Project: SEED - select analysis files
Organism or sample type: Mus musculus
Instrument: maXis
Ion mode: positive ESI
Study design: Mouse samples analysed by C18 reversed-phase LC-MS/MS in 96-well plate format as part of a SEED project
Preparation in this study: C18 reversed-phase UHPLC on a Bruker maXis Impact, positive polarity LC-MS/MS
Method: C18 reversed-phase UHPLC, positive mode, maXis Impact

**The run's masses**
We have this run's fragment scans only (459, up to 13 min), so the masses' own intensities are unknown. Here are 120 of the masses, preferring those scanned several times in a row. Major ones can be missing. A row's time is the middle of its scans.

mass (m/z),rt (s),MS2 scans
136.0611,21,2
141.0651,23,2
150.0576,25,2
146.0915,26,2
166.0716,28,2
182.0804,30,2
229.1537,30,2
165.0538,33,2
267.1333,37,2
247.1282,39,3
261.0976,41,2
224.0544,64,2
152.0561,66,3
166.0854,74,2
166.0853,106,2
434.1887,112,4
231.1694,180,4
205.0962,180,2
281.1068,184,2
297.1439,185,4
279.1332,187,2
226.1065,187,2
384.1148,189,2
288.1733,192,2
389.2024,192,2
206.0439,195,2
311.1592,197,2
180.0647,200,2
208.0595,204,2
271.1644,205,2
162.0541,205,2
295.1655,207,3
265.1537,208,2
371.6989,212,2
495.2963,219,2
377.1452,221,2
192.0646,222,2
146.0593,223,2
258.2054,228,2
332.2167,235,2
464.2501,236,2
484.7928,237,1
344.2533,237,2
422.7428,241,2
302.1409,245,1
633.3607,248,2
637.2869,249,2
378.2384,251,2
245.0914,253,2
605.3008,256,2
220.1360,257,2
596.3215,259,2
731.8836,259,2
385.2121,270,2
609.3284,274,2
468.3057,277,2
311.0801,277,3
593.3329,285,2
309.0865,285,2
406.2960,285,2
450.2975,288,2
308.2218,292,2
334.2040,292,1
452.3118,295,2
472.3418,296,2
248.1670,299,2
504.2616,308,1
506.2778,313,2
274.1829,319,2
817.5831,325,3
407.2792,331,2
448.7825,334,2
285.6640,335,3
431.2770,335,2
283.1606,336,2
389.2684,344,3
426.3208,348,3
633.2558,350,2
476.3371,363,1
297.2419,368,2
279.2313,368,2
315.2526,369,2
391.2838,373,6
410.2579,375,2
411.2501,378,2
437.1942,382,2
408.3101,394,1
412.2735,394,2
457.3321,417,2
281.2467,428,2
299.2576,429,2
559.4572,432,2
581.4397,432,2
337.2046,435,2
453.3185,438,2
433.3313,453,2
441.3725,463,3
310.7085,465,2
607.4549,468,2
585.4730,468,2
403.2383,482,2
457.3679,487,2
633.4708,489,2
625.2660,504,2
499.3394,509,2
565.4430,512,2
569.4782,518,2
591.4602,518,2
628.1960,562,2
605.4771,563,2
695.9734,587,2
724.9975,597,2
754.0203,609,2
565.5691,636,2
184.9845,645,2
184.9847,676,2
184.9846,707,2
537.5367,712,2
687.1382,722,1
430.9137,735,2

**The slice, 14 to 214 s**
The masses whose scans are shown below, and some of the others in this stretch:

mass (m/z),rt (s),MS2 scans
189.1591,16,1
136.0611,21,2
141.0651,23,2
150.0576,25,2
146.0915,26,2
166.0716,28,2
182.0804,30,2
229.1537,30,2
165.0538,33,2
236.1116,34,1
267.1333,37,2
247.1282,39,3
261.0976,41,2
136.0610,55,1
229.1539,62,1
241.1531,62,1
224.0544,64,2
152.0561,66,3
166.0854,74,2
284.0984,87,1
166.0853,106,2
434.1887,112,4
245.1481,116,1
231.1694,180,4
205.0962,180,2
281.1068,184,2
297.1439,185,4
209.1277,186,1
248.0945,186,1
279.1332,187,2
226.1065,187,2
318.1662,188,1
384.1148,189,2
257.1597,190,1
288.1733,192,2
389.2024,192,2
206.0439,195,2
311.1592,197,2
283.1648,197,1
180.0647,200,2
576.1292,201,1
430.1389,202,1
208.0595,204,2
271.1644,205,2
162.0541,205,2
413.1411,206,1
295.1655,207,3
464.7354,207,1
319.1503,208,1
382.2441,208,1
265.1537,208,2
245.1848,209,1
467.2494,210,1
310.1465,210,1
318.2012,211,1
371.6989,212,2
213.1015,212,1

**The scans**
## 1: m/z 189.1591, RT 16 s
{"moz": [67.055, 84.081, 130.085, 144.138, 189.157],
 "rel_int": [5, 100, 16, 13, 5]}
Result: Neutral formula C9H20N2O2 ([M+H]+); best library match Nepsilon,nepsilon,nepsilon-trimethyllysine, SMILES C[N+](C)(C)CCCCC(N)C(=O)[O-]. Compound class: Organic acids and derivatives / Carboxylic acids and derivatives.
Peak assignments: 67.055 = C5H7+; 84.081 = C5H10N+ loss of C4H11NO2; 130.085 = C6H12NO2+ loss of C3H9N; 144.138 = C8H18NO+ loss of CH3NO; 189.157 = C9H21N2O2+ precursor

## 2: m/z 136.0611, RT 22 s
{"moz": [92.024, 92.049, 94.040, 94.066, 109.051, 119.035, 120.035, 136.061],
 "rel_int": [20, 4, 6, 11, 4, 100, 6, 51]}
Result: Composition C5H6N5+; not identified further. Estimated probability 1.00. Likely class: Imidazopyrimidines.
Peak assignments: 92.024 = C4H2N3+ loss of CH4N2; 94.040 = C4H4N3+ loss of CH2N2; 109.051 = C4H5N4+ loss of HCN; 119.035 = C5H3N4+ loss of NH3; 136.061 = C5H6N5+ precursor

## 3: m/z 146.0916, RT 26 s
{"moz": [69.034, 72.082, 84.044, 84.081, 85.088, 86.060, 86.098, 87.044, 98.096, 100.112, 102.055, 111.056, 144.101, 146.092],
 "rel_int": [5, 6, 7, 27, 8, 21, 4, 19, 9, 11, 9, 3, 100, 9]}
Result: Composition C5H12N3O2+; not identified further. Much of the strong signal is not assigned to this ion.

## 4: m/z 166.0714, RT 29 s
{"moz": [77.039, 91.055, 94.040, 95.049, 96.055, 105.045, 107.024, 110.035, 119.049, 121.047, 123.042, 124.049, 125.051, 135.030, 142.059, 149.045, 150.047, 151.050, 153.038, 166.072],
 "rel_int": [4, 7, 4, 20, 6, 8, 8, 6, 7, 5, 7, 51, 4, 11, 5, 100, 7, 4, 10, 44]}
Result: C6H8N5O+; most likely C6H7N5O as [M+H]+. No structure assigned. Estimated probability 0.99. Likely class: Imidazopyrimidines.
Ranked candidates for C6H7N5O [M+H]+: 35% 7-MeG, Cn1cnc2nc(N)nc(O)c21; 5% 1-Methylguanine, Cn1c(N)nc2nc[nH]c2c1=O; 60% other
Peak assignments: 107.024 = C5H3N2O+ loss of CH5N3; 110.035 = C4H4N3O+ loss of C2H4N2; 124.049 = C5H6N3O+ loss of CH2N2; 135.030 = C5H3N4O+ loss of CH5N; 149.045 = C6H5N4O+ loss of NH3; 166.072 = C6H8N5O+ precursor

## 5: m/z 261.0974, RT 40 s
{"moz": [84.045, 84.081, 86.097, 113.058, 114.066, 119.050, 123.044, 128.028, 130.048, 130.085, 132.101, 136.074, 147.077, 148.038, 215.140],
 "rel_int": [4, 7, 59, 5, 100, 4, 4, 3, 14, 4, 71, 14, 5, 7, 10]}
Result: Ranked ion formulas (unconfirmed): C12H13N4O3+ 0.74. The first would be C12H12N4O3 as [M+H]+. If C12H13N4O3+: fragment formulas: 148.038 C8H6NO2+, 130.048 C5H8NO3+, 123.044 C7H7O2+, 114.066 C4H8N3O+, 84.045 C4H6NO+.

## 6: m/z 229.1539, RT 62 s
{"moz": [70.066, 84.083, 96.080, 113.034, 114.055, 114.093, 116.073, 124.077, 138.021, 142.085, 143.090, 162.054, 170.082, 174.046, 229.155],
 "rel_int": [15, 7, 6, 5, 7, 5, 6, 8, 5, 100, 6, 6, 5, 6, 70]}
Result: [M]+ of C11H21N2O3; best candidate, uncertain: Tmap, CC(C(=O)N1CCCC1C(=O)[O-])[N+](C)(C)C. Estimated probability 0.67.
Ranked candidates: 67% Tmap, CC(C(=O)N1CCCC1C(=O)[O-])[N+](C)(C)C as [M]+; 3% C[N+](C)(C)CCC(=O)N1CCCC1C(=O)O as [M]+ (in silico); 30% other
Peak assignments: 70.066 = C4H8N+ loss of C7H13NO3; 96.080 = C6H10N+ loss of C5H11NO3; 113.034 = C4H5N2O2+ loss of C7H16O; 114.055 = C5H8NO2+ loss of C6H13NO; 142.085 = C7H12NO2+ loss of C4H9NO; 170.082 = C8H12NO3+ loss of C3H9N; 229.155 = C11H21N2O3+ precursor

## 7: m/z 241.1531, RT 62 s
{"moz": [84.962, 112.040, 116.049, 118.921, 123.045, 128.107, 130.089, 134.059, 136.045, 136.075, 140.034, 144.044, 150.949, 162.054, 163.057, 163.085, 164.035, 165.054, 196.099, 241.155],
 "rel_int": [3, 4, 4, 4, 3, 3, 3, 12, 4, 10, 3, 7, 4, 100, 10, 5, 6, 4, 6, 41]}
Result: Tentative composition C12H21N2O3+. The call may need more than this one scan. Much of the strong signal is not assigned to this ion.

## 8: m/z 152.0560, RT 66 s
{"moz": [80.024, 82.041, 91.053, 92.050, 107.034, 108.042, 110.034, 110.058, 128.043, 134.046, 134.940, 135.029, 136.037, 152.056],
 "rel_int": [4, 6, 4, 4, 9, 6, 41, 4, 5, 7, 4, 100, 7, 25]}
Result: Composition C5H6N5O+; not identified further. Estimated probability 1.00. Likely class: Imidazopyrimidines.
Peak assignments: 80.024 = C3H2N3+ loss of C2H4N2O; 107.034 = C4H3N4+ loss of CH3NO; 110.034 = C4H4N3O+ loss of CH2N2; 134.046 = C5H4N5+ loss of H2O; 135.029 = C5H3N4O+ loss of NH3; 152.056 = C5H6N5O+ precursor

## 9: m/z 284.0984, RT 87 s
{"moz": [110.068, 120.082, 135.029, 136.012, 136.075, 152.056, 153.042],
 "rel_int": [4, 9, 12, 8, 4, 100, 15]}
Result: C10H14N5O5+; most likely C10H13N5O5 as [M+H]+. No structure assigned. Estimated probability 0.98. Likely class: Purine nucleosides.
Ranked candidates for C10H13N5O5 [M+H]+: 21% Guanosine, Nc1nc2c(ncn2C2OC(CO)C(O)C2O)c(=O)[nH]1; 79% other
Peak assignments: 136.075 = C8H10NO+ loss of C2H4N4O4; 152.056 = C5H6N5O+ loss of C5H8O4

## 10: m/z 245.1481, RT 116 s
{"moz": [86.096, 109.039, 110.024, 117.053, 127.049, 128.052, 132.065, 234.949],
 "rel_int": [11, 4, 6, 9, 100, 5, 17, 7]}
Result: Tentative composition C11H21N2O4+. Estimated probability 0.72.
Ranked candidates for C11H20N2O4 [M+H]+: 11% CC(C)CC(N)C(=O)N1CC(O)CC1C(=O)O; 6% isoleucyl-hydroxyproline, CCC(C)C(N)C(=O)N1CC(O)CC1C(=O)O; 83% other
Peak assignments: 86.096 = C5H12N+ loss of C6H9NO4; 109.039 = C5H5N2O+; 110.024 = C5H4NO2+; 117.053 = C5H9O3+ loss of C6H12N2O; 127.049 = C5H7N2O2+ loss of C6H14O2; 132.065 = C5H10NO3+ loss of C6H11NO

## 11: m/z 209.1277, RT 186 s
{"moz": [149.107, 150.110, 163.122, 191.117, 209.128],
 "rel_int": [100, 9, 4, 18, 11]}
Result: Composition C11H17N2O2+; not identified further. Possibly formed in the source. Estimated probability 0.99.
Peak assignments: 149.107 = C9H13N2+ loss of C2H4O2; 163.122 = C10H15N2+ loss of CH2O2; 191.117 = C11H15N2O+ loss of H2O; 209.128 = C11H17N2O2+ precursor

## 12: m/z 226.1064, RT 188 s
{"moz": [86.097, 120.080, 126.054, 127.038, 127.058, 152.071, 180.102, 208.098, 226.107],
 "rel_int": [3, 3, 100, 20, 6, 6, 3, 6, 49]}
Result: C11H16NO4+; most likely C11H15NO4 as [M+H]+. No structure assigned. Estimated probability 0.93.
Ranked candidates for C11H15NO4 [M+H]+: 22% 5-(3-hydroxy-2-methyl-4-oxo-1-pyridinyl)pentanoic acid, Cc1c(O)c(=O)ccn1CCCCC(=O)O; 78% other
Peak assignments: 126.054 = C6H8NO2+ loss of C5H8O2; 127.038 = C6H7O3+ loss of C5H9NO; 226.107 = C11H16NO4+ precursor

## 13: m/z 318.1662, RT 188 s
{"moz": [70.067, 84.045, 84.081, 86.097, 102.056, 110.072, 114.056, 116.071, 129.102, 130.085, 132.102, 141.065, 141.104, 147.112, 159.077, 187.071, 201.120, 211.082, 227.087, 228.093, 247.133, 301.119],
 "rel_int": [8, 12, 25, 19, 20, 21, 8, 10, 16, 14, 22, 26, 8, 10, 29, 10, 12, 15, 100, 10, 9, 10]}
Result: C13H24N3O6+; most likely C13H23N3O6 as [M+H]+. No structure assigned. Estimated probability 0.87.
Peak assignments: 84.045 = C4H6NO+; 84.081 = C5H10N+; 86.097 = C5H12N+; 102.056 = C4H8NO2+; 114.056 = C5H8NO2+; 116.071 = C5H10NO2+; 129.102 = C6H13N2O+ loss of C7H11NO5; 130.085 = C6H12NO2+ loss of C7H12N2O4; 132.102 = C6H14NO2+ loss of C7H10N2O4; 141.065 = C6H9N2O2+ loss of C7H15NO4; 147.112 = C6H15N2O2+ loss of C7H9NO4; 187.071 = C7H11N2O4+ loss of C6H13NO2

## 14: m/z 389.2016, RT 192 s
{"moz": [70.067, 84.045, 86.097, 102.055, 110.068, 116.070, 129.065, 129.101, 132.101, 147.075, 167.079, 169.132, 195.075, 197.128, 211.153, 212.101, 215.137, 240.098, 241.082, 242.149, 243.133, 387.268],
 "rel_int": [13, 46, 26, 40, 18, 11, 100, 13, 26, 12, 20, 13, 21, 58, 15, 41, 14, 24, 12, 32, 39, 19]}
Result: [M+H]+ of C16H28N4O7; a weak lead is Glu-Gln-Leu, CC(C)CC(NC(=O)C(CCC(N)=O)NC(=O)C(N)CCC(=O)O)C(=O)O or something close to it. Estimated probability 0.51.
Ranked candidates for C16H28N4O7 [M+H]+: 18% Glu-Gln-Leu, CC(C)CC(NC(=O)C(CCC(N)=O)NC(=O)C(N)CCC(=O)O)C(=O)O; 6% Gln-Glu-Ile, CCC(C)C(NC(=O)C(CCC(=O)O)NC(=O)C(N)CCC(N)=O)C(=O)O; 5% Gln-Glu-Leu, CC(C)CC(NC(=O)C(CCC(=O)O)NC(=O)C(N)CCC(N)=O)C(=O)O; 4% Glu-Gln-Ile, CCC(C)C(NC(=O)C(CCC(N)=O)NC(=O)C(N)CCC(=O)O)C(=O)O; 67% other
Peak assignments: 84.045 = C4H6NO+; 86.097 = C5H12N+; 102.055 = C4H8NO2+; 116.070 = C5H10NO2+; 129.065 = C5H9N2O2+; 129.101 = C6H13N2O+; 132.101 = C6H14NO2+; 147.075 = C5H11N2O3+; 167.079 = C8H11N2O2+; 169.132 = C9H17N2O+; 195.075 = C9H11N2O3+ loss of C7H18N2O4; 197.128 = C10H17N2O2+ loss of C6H12N2O5; 211.153 = C10H19N4O+ loss of C6H10O6; 212.101 = C9H14N3O3+ loss of C7H15NO4; 215.137 = C10H19N2O3+ loss of C6H10N2O4; 241.082 = C10H13N2O5+ loss of C6H16N2O2; 242.149 = C11H20N3O3+ loss of C5H9NO4; 243.133 = C11H19N2O4+ loss of C5H10N2O3

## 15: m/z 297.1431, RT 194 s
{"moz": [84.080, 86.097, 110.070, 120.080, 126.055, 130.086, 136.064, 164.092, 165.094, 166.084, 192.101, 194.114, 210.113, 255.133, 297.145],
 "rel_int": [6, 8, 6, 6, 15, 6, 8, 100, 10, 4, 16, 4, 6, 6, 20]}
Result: C14H21N2O5+; most likely C14H20N2O5 as [M+H]+. No structure assigned. Estimated probability 0.88. Likely class: Carboxylic acids and derivatives. This scan alone may not settle the call.
Ranked candidates for C14H20N2O5 [M+H]+: 6% CC(=O)NC(CCCCn1cc(O)c(=O)cc1C)C(=O)O (in silico); 4% CC(=O)NC(CCCCn1ccc(=O)c(O)c1C)C(=O)O (in silico); 3% CC(=O)NC(CCCCNCC(=O)c1ccco1)C(=O)O (in silico); 87% other
Peak assignments: 84.080 = C5H10N+; 86.097 = C5H12N+; 120.080 = C8H10N+ loss of C6H11NO5; 126.055 = C6H8NO2+ loss of C8H13NO3; 130.086 = C6H12NO2+ loss of C8H9NO3; 164.092 = C6H14NO4+ loss of C8H7NO; 166.084 = C9H12NO2+ loss of C5H9NO3; 192.101 = C11H14NO2+ loss of C3H7NO3; 210.113 = C11H16NO3+ loss of C3H5NO2; 255.133 = C12H19N2O4+ loss of C2H2O; 297.145 = C14H21N2O5+ precursor

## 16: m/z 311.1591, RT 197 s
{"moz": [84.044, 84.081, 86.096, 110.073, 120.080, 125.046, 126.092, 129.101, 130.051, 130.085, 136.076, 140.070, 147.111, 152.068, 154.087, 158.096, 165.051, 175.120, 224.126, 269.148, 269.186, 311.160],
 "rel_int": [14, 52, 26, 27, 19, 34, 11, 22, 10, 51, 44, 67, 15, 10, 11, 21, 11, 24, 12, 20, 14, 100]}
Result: C15H23N2O5+; most likely C15H22N2O5 as [M+H]+. No structure assigned. Estimated probability 0.91. Likely class: Carboxylic acids and derivatives. This scan alone may not settle the call.
Peak assignments: 84.044 = C4H6NO+; 84.081 = C5H10N+; 86.096 = C5H12N+; 120.080 = C8H10N+ loss of C7H13NO5; 126.092 = C7H12NO+ loss of C8H11NO4; 129.101 = C6H13N2O+ loss of C9H10O4; 130.085 = C6H12NO2+ loss of C9H11NO3; 136.076 = C8H10NO+ loss of C7H13NO4; 140.070 = C7H10NO2+ loss of C8H13NO3; 147.111 = C6H15N2O2+ loss of C9H8O3; 158.096 = C11H12N+ loss of C4H11NO5; 165.051 = C4H9N2O5+ loss of C11H14; 224.126 = C12H18NO3+ loss of C3H5NO2; 269.148 = C13H21N2O4+ loss of C2H2O; 311.160 = C15H23N2O5+ precursor

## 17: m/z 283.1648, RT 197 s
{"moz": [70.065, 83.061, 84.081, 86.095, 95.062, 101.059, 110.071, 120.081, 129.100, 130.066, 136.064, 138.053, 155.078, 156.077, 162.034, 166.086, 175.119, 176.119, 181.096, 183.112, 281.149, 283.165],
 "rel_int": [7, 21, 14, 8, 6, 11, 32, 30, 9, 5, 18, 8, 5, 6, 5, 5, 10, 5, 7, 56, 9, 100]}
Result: Tentative composition C14H23N2O4+. Another ion of the same compound would help confirm this. Estimated probability 0.80.
Peak assignments: 70.065 = C4H8N+; 83.061 = C4H7N2+; 84.081 = C5H10N+ loss of C9H13NO4; 86.095 = C5H12N+ loss of C9H11NO4; 101.059 = C5H9O2+ loss of C9H14N2O2; 120.081 = C8H10N+ loss of C6H13NO4; 130.066 = C9H8N+; 138.053 = C7H8NO2+ loss of C7H15NO2; 166.086 = C9H12NO2+ loss of C5H11NO2; 181.096 = C9H13N2O2+ loss of C5H10O2; 183.112 = C9H15N2O2+ loss of C5H8O2; 283.165 = C14H23N2O4+ precursor

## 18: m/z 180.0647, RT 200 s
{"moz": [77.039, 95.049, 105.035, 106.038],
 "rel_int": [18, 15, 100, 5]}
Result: Composition C9H10NO3+; not identified further. This scan alone may not settle the call.

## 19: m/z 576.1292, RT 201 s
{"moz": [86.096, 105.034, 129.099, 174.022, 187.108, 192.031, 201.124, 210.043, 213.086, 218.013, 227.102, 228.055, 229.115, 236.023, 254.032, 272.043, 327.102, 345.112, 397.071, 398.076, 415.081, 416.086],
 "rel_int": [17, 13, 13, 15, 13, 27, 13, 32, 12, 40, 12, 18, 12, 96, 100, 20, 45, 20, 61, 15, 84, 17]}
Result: Fragments with one fitting formula: 86.096 C5H12N+.

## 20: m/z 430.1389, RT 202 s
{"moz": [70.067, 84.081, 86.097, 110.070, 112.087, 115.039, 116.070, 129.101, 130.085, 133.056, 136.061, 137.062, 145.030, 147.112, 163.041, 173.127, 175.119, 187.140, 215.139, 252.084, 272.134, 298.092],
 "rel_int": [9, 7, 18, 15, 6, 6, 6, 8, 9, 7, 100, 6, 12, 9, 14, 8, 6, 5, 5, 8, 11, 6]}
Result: Fragments with one fitting formula: 116.070 C5H10NO2+, 115.039 C5H7O3+, 86.097 C5H12N+, 84.081 C5H10N+.

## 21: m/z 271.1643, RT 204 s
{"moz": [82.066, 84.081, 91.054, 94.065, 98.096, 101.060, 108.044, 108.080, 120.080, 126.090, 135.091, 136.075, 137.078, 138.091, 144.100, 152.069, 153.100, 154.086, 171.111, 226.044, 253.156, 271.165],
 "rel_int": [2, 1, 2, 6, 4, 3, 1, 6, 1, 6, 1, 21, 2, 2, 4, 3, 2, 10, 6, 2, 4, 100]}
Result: C13H23N2O4+; most likely C13H22N2O4 as [M+H]+. No structure assigned. Estimated probability 0.78.
Ranked candidates for C13H22N2O4 [M+H]+: 10% O=C(O)CCCCN=CCC=NCCCCC(=O)O (in silico); 90% other
Peak assignments: 82.066 = C5H8N+ loss of C8H15NO4; 84.081 = C5H10N+ loss of C8H13NO4; 91.054 = C7H7+ loss of C6H16N2O4; 94.065 = C6H8N+ loss of C7H15NO4; 98.096 = C6H12N+ loss of C7H11NO4; 101.060 = C5H9O2+ loss of C8H14N2O2; 108.044 = C6H6NO+ loss of C7H17NO3; 108.080 = C7H10N+ loss of C6H13NO4; 120.080 = C8H10N+ loss of C5H13NO4; 126.090 = C7H12NO+ loss of C6H11NO3; 135.091 = C8H11N2+ loss of C5H12O4; 136.075 = C8H10NO+ loss of C5H13NO3; 138.091 = C8H12NO+ loss of C5H11NO3; 144.100 = C7H14NO2+ loss of C6H9NO2; 152.069 = C8H10NO2+ loss of C5H13NO2; 154.086 = C8H12NO2+ loss of C5H11NO2; 171.111 = C8H15N2O2+ loss of C5H8O2; 271.165 = C13H23N2O4+ precursor

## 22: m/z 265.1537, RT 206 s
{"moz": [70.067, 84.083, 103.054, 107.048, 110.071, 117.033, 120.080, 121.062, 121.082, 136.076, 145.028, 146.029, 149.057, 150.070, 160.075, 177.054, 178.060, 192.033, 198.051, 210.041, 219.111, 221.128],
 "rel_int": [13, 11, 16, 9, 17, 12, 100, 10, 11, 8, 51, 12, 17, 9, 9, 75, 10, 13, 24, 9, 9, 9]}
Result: C14H21N2O3+; most likely C14H20N2O3 as [M+H]+. No structure assigned. Estimated probability 0.78.
Ranked candidates for C14H20N2O3 [M+H]+: 21% Feruloylputrescine, COc1cc(C=CC(=O)NCCCCN)ccc1O; 6% COc1ccc(C=CC(=O)NCCCCN)cc1O; 73% other
Peak assignments: 103.054 = C8H7+ loss of C6H14N2O3; 107.048 = C7H7O+ loss of C7H14N2O2; 117.033 = C8H5O+ loss of C6H16N2O2; 120.080 = C8H10N+ loss of C6H11NO3; 136.076 = C8H10NO+ loss of C6H11NO2; 145.028 = C9H5O2+; 160.075 = C10H10NO+ loss of C4H11NO2; 177.054 = C10H9O3+ loss of C4H12N2; 219.111 = C12H15N2O2+ loss of C2H6O; 221.128 = C12H17N2O2+ loss of C2H4O

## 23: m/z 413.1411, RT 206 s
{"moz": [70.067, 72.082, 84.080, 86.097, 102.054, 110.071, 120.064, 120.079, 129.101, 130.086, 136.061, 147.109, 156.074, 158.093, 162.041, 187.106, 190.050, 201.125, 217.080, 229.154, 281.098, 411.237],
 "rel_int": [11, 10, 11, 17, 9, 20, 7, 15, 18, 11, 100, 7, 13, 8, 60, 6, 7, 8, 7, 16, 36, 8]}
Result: [M+H]+ of C15H20N6O8; best candidate, uncertain: N6-Threonylcarbamoyladenosine, CC(O)C(NC(=O)Nc1ncnc2c1ncn2C1OC(CO)C(O)C1O)C(=O)O. Estimated probability 0.68. Likely class: Purine nucleosides.
Ranked candidates for C15H20N6O8 [M+H]+: 68% N6-Threonylcarbamoyladenosine, CC(O)C(NC(=O)Nc1ncnc2c1ncn2C1OC(CO)C(O)C1O)C(=O)O; 3% CC(O)C(NC(=O)Nc1ncnc2nc[nH]c12)C(=O)OC1OC(CO)C(O)C1O; 29% other
Peak assignments: 84.080 = C5H10N+; 86.097 = C5H12N+; 102.054 = C4H8NO2+; 110.071 = C5H8N3+; 129.101 = C6H13N2O+; 130.086 = C6H12NO2+; 136.061 = C5H6N5+; 162.041 = C6H4N5O+; 187.106 = C8H15N2O3+; 190.050 = C10H8NO3+; 281.098 = C10H13N6O4+ loss of C5H8O4

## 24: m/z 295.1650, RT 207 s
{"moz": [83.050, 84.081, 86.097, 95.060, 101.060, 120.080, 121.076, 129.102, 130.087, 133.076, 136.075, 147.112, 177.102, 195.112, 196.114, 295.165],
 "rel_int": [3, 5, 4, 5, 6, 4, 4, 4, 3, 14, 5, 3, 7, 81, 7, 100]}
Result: Tentative composition C15H23N2O4+. Estimated probability 0.61.
Peak assignments: 84.081 = C5H10N+; 86.097 = C5H12N+; 95.060 = C5H7N2+; 101.060 = C5H9O2+ loss of C10H14N2O2; 120.080 = C8H10N+ loss of C7H13NO4; 121.076 = C7H9N2+ loss of C8H14O4; 129.102 = C6H13N2O+ loss of C9H10O3; 133.076 = C8H9N2+ loss of C7H14O4; 136.075 = C8H10NO+ loss of C7H13NO3; 177.102 = C10H13N2O+ loss of C5H10O3; 195.112 = C10H15N2O2+ loss of C5H8O2; 295.165 = C15H23N2O4+ precursor

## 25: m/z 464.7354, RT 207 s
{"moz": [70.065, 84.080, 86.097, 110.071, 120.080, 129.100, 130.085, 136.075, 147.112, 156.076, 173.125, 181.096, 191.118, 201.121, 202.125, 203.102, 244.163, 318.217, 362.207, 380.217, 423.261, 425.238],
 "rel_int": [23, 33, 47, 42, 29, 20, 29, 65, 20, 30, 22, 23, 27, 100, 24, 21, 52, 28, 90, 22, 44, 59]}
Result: Fragments with one fitting formula: 120.080 C8H10N+, 86.097 C5H12N+, 84.080 C5H10N+, 70.065 C4H8N+.

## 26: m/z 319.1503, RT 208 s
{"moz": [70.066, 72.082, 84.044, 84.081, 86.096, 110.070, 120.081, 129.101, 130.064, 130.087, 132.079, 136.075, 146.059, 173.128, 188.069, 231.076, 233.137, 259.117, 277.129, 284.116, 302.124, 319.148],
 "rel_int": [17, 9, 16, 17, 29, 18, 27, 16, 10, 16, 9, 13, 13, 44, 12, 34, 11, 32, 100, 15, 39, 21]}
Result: Tentative composition C14H19N6O3+. This scan alone may not settle the call. Estimated probability 0.75.
Peak assignments: 70.066 = C4H8N+; 84.044 = C4H6NO+; 84.081 = C5H10N+; 86.096 = C5H12N+; 110.070 = C5H8N3+; 120.081 = C8H10N+ loss of C6H9N5O3; 129.101 = C6H13N2O+ loss of C8H6N4O2; 130.064 = C9H8N+ loss of C5H11N5O3; 130.087 = C6H12NO2+ loss of C8H7N5O; 136.075 = C8H10NO+ loss of C6H9N5O2; 146.059 = C9H8NO+ loss of C5H11N5O2; 231.076 = C12H11N2O3+ loss of C2H8N4; 259.117 = C13H15N4O2+ loss of CH4N2O; 277.129 = C13H17N4O3+ loss of CH2N2; 302.124 = C14H16N5O3+ loss of NH3; 319.148 = C14H19N6O3+ precursor

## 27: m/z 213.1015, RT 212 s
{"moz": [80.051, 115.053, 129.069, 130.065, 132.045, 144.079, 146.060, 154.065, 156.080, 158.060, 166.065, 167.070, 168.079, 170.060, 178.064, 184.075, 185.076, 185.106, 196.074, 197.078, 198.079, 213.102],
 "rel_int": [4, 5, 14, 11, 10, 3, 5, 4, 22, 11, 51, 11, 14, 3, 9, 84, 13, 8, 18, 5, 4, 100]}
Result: Level 4: C13H12N2O | [M+H]+.
Peak assignments: 115.053 = C9H7+ loss of C4H6N2O; 129.069 = C10H9+ loss of C3H4N2O; 130.065 = C9H8N+ loss of C4H5NO; 132.045 = C8H6NO+ loss of C5H7N; 144.079 = C10H10N+ loss of C3H3NO; 146.060 = C9H8NO+ loss of C4H5N; 154.065 = C11H8N+ loss of C2H5NO; 156.080 = C11H10N+ loss of C2H3NO; 158.060 = C10H8NO+ loss of C3H5N; 166.065 = C12H8N+ loss of CH5NO; 168.079 = C12H10N+ loss of CH3NO; 170.060 = C11H8NO+ loss of C2H5N; 178.064 = C13H8N+ loss of H2O + NH3; 184.075 = C12H10NO+ loss of CH3N; 185.106 = C12H13N2+ loss of CO; 196.074 = C13H10NO+ loss of NH3; 213.102 = C13H13N2O+ precursor

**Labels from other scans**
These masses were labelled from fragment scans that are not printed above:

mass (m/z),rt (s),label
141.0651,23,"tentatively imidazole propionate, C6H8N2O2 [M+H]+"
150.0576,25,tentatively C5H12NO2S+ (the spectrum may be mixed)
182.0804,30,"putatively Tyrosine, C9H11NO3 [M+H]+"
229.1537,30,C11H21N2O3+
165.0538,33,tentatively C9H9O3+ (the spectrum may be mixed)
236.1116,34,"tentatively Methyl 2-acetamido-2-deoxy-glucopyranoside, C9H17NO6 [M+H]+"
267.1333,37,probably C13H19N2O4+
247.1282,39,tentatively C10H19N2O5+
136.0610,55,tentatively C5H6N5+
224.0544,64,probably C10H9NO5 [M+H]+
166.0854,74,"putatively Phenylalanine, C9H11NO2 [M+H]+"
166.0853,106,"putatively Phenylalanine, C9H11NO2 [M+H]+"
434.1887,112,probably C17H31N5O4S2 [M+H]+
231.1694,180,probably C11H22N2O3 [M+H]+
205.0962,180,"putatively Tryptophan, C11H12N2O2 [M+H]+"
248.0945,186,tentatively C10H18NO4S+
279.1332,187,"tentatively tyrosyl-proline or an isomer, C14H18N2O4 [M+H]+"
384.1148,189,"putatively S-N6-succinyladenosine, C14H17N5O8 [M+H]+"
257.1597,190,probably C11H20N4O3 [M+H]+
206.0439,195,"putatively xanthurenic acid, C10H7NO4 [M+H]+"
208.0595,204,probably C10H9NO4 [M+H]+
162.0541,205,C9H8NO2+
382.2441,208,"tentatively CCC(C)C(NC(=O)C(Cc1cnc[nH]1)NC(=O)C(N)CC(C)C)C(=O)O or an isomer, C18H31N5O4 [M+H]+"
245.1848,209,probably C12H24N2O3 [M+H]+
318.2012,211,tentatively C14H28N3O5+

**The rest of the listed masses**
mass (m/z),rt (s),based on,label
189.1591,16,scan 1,"putatively Nepsilon,nepsilon,nepsilon-trimethyllysine, C9H20N2O2 [M+H]+"
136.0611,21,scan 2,C5H6N5+
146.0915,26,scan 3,probably C5H12N3O2+ (the spectrum may be mixed)
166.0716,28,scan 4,probably C6H7N5O [M+H]+
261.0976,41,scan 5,unknown
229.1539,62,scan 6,"tentatively Tmap, C11H21N2O3 [M]+"
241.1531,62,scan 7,tentatively C12H21N2O3+ (the spectrum may be mixed)
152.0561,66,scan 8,C5H6N5O+
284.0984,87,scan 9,probably C10H13N5O5 [M+H]+
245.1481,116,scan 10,tentatively C11H21N2O4+
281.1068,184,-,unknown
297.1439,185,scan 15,probably C14H20N2O5 [M+H]+
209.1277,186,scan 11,C11H17N2O2+
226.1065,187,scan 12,probably C11H15NO4 [M+H]+
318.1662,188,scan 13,probably C13H23N3O6 [M+H]+
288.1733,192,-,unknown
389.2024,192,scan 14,"tentatively Glu-Gln-Leu or an isomer, C16H28N4O7 [M+H]+"
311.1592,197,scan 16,probably C15H22N2O5 [M+H]+
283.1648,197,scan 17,tentatively C14H23N2O4+
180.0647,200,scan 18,probably C9H10NO3+
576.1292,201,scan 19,unknown
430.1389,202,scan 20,unknown
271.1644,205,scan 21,probably C13H22N2O4 [M+H]+
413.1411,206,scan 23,"tentatively N6-Threonylcarbamoyladenosine, C15H20N6O8 [M+H]+"
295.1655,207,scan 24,tentatively C15H23N2O4+
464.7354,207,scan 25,unknown
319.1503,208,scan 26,tentatively C14H19N6O3+
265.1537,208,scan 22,probably C14H20N2O3 [M+H]+
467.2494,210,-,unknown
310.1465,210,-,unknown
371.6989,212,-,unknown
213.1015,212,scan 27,probably C13H12N2O [M+H]+